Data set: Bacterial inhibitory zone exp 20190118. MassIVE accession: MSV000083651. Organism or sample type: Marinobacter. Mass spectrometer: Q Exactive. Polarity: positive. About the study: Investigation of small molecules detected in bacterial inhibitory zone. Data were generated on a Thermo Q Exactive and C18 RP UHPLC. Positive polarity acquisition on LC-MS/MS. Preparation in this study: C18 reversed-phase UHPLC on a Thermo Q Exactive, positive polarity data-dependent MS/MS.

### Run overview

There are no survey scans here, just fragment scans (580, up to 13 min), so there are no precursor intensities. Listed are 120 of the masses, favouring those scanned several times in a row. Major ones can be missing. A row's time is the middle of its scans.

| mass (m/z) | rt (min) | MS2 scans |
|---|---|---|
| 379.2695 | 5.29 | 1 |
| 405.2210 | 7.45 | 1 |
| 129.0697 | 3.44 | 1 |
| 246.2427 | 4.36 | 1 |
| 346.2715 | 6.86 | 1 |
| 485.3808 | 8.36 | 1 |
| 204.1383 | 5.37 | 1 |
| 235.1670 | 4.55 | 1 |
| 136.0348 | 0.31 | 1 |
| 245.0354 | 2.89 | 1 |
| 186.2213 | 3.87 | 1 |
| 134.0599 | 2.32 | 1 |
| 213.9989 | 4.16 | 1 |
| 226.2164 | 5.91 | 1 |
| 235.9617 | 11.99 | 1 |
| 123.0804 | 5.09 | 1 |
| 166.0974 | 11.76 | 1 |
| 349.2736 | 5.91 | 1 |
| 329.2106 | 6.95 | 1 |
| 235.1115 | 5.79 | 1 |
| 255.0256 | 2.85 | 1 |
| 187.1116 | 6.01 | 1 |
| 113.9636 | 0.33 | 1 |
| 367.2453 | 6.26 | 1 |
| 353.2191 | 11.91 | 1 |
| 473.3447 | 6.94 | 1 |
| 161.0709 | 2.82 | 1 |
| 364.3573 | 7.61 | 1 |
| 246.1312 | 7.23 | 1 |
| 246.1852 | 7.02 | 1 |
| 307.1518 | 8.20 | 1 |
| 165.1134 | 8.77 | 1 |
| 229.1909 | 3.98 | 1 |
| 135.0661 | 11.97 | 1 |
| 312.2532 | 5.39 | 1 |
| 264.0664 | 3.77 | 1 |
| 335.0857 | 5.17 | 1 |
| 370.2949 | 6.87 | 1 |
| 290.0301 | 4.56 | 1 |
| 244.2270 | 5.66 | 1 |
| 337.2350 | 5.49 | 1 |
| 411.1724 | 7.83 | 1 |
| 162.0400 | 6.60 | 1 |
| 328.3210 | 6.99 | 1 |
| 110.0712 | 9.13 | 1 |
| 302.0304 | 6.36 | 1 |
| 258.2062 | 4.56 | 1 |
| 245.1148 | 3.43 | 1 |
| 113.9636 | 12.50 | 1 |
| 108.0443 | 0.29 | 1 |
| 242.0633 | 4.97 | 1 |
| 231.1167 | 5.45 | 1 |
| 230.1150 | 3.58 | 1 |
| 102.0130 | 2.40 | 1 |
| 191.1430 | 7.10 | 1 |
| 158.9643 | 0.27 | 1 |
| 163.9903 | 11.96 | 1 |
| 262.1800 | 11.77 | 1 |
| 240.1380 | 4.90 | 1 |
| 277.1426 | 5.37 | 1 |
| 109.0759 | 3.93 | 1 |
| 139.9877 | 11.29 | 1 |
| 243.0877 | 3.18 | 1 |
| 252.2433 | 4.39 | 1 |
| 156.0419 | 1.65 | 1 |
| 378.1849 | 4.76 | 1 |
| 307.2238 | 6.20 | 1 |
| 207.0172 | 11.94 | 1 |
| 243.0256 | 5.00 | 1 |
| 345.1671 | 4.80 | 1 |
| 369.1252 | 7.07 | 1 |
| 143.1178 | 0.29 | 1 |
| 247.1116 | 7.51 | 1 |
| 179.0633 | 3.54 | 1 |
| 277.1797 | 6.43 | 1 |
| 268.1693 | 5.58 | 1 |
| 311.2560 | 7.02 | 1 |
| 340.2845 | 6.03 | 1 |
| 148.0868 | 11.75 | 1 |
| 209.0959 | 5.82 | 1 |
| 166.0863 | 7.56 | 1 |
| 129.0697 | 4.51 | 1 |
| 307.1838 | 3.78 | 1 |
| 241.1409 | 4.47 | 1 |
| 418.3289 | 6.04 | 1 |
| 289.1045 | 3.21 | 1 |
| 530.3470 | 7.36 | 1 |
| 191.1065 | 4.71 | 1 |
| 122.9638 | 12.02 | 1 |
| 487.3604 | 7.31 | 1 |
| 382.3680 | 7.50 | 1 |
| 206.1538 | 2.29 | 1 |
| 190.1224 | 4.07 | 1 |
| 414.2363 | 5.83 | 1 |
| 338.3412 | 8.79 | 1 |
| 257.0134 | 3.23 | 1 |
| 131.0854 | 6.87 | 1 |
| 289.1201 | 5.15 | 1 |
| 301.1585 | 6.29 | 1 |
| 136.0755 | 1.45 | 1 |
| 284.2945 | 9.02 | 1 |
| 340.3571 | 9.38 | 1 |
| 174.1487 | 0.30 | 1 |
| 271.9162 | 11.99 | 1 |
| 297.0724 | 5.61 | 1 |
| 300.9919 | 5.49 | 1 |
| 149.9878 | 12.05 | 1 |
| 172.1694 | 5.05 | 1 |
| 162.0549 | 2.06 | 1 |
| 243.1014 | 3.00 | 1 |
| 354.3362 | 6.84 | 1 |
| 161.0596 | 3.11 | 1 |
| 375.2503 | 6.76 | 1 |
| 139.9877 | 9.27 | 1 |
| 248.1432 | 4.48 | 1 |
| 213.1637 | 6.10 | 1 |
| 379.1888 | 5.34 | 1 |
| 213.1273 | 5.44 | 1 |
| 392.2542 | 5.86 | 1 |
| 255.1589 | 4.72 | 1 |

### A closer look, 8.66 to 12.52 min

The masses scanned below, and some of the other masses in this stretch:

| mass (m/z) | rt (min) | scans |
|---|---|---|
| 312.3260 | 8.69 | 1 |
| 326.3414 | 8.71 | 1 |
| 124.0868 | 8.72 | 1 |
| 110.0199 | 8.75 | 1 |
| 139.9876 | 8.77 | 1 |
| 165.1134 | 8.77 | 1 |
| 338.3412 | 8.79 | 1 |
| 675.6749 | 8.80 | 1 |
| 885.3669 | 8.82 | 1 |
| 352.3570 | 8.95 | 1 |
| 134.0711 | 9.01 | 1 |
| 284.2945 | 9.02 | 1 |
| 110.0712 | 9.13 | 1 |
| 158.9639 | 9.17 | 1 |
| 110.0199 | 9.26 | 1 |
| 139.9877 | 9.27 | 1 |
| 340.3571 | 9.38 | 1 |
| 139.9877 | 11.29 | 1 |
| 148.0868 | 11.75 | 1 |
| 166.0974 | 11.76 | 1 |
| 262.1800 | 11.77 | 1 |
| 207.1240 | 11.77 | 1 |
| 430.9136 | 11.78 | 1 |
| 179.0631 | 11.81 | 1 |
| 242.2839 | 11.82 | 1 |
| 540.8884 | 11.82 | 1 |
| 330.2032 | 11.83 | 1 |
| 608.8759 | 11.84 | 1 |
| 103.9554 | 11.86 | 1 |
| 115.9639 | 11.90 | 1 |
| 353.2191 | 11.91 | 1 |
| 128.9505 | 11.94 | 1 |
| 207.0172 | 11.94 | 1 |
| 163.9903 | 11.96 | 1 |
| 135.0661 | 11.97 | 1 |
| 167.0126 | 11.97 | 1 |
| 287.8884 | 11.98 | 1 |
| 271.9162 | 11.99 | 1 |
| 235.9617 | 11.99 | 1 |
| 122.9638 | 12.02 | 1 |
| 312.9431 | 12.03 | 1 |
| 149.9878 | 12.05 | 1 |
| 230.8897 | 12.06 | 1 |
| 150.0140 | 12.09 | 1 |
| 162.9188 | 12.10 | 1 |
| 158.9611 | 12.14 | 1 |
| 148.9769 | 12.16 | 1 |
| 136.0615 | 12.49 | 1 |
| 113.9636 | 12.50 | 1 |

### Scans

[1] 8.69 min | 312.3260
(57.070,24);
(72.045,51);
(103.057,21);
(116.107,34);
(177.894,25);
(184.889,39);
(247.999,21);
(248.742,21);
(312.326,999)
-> Best ion formula, uncertain: C20H42NO+.

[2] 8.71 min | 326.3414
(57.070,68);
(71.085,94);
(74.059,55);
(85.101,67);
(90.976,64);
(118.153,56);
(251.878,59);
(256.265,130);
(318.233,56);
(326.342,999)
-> Best ion formula, uncertain: C21H44NO+.

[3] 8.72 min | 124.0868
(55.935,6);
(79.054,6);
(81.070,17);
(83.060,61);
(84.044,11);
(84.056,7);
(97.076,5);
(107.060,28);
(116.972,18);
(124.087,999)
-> Ion formula C6H10N3+; adduct and structure open. Class: Diazines.
Peak formulas, by exact mass:
m/z 83.060 C4H7N2+ (C2H3N lost)
m/z 84.056 C3H6N3+ (C3H4 lost)
m/z 97.076 C5H9N2+ (HCN lost)
m/z 107.060 C6H7N2+ (NH3 lost)
m/z 124.087 C6H10N3+ (precursor)

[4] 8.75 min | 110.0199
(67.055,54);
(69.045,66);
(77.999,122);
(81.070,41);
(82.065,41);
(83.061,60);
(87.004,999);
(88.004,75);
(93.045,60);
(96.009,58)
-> Formula: undetermined. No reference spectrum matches.

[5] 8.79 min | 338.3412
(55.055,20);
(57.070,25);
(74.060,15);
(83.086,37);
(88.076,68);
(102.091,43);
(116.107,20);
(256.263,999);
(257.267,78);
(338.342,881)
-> Ion formula C22H44NO+; adduct and structure open. Class: Fatty Acyls.
Peak formulas, by exact mass:
m/z 88.076 C4H10NO+
m/z 102.091 C5H12NO+
m/z 256.263 C16H34NO+ (C6H10 lost)
m/z 338.342 C22H44NO+ (precursor)

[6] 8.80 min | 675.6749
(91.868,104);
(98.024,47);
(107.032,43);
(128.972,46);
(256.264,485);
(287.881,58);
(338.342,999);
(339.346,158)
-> Ion formula C44H87N2O2+; adduct and structure open.
Peak formulas, by exact mass:
m/z 98.024 C4H4NO2+
m/z 256.264 C16H34NO+
m/z 338.342 C22H44NO+

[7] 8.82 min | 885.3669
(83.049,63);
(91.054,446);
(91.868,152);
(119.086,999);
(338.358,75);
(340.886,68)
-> Low-mass fragments fit 119.086 C9H11+, 91.054 C7H7+, 83.049 C5H7O+. Commonly read as 91.054 (benzyl or tropylium), though other structures fit. Formula: undetermined. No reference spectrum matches.

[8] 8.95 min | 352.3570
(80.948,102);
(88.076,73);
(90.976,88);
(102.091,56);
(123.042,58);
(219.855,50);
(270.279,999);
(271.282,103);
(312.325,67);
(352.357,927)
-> Candidate ion formulas, none certain: C23H46NO+ 0.81. If right, neutral C23H45NO, [M+H]+. Assuming C23H46NO+: assigned ions: 312.325 C20H42NO+, 270.279 C17H36NO+, 102.091 C5H12NO+, 88.076 C4H10NO+. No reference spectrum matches.

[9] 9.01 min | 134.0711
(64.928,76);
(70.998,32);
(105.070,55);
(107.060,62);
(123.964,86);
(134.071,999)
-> Ion formula C7H8N3+; adduct and structure open. This scan alone may not settle the call.

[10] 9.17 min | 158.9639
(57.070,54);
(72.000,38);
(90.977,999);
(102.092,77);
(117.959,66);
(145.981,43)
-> Reads as salt cluster ion.

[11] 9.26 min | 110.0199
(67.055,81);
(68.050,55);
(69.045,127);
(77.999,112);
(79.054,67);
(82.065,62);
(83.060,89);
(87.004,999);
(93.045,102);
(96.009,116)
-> Formula: undetermined. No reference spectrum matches.

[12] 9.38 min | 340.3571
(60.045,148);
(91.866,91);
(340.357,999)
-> Best ion formula, uncertain: C22H46NO+. This scan alone may not settle the call.
Ranked candidates for C22H45NO [M+H]+:
N-icosan-2-ylacetamide, CCCCCCCCCCCCCCCCCCC(C)NC(C)=O: 0.16
N-icosylacetamide, CCCCCCCCCCCCCCCCCCCCNC(C)=O: 0.04
Docosanamide, CCCCCCCCCCCCCCCCCCCCCC(N)=O: 0.03
something else: 0.77
Peak formulas, by exact mass:
m/z 60.045 C2H6NO+
m/z 340.357 C22H46NO+ (precursor)

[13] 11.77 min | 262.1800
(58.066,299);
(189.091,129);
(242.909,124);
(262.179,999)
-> Ion formula C16H24NO2+; adduct and structure open.
Peak formulas, by exact mass:
m/z 58.066 C3H8N+
m/z 189.091 C12H13O2+ (C4H11N lost)
m/z 262.179 C16H24NO2+ (precursor)

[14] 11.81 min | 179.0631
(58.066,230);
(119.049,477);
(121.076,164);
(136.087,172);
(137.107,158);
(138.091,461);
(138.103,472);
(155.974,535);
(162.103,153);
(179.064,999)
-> Low-mass fragments fit 121.076 C7H9N2+. Formula: undetermined. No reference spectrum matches.

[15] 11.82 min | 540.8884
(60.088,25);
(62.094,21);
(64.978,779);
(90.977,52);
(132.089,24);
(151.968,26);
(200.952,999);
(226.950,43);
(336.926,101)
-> Reads as inorganic or metal-containing ion.

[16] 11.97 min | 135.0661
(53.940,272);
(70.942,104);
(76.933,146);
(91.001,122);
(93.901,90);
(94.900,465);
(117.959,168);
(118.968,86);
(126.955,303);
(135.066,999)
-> Reads as inorganic or metal-containing ion.

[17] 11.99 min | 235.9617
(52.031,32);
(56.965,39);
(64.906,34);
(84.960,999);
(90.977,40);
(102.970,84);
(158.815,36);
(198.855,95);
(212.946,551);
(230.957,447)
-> Reads as inorganic or metal-containing ion.

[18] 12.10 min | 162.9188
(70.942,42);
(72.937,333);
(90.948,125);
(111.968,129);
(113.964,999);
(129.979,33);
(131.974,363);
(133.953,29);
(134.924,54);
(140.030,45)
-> Reads as inorganic or metal-containing ion.

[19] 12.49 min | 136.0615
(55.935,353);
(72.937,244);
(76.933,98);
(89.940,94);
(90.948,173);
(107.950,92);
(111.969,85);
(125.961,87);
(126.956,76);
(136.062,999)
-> Reads as inorganic or metal-containing ion.

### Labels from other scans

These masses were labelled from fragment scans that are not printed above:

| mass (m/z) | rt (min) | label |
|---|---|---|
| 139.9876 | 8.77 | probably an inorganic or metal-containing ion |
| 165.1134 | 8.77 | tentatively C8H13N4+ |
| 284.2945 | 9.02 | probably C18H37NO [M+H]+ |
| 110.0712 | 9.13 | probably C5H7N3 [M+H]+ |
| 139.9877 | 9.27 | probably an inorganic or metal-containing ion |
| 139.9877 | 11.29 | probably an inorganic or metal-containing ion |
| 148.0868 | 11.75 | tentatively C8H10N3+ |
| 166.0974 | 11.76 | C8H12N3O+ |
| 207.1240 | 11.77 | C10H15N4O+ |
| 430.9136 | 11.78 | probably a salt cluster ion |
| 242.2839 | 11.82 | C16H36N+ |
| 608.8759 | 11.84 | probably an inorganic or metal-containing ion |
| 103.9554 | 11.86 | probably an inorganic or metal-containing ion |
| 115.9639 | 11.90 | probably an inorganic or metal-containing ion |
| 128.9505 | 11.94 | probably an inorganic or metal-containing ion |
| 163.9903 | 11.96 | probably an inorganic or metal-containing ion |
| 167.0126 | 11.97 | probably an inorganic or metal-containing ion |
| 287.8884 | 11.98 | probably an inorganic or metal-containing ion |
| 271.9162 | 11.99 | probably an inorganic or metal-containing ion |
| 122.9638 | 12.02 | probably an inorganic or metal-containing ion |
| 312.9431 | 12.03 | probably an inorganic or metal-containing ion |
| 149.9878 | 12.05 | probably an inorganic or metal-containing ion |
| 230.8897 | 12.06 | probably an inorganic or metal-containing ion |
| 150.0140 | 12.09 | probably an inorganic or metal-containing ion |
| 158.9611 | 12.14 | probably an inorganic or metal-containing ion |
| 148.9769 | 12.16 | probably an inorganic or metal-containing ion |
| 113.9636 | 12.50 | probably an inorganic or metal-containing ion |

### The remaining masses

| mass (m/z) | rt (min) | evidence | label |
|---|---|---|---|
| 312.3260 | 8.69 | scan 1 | tentatively C20H42NO+ |
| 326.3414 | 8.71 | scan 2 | tentatively C21H44NO+ |
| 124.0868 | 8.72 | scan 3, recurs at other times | C6H10N3+ (perhaps background, or a peak's tail) |
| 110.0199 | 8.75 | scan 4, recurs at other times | no label (perhaps background, or a peak's tail) |
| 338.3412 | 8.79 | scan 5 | C22H44NO+ |
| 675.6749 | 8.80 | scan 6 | C44H87N2O2+ |
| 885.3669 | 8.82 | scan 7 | no label |
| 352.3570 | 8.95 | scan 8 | no label |
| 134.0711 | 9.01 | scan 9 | probably C7H8N3+ |
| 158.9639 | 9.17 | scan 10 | probably a salt cluster ion |
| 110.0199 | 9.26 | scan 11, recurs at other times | no label (perhaps background, or a peak's tail) |
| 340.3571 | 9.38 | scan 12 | tentatively C22H46NO+ |
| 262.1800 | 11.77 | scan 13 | C16H24NO2+ |
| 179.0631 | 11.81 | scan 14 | no label |
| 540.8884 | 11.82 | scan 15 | probably an inorganic or metal-containing ion |
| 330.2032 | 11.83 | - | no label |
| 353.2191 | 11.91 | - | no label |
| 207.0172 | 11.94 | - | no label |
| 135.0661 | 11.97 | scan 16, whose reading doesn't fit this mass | no label |
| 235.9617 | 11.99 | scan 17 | probably an inorganic or metal-containing ion |
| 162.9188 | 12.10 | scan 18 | probably an inorganic or metal-containing ion |
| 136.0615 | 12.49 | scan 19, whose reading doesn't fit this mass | no label |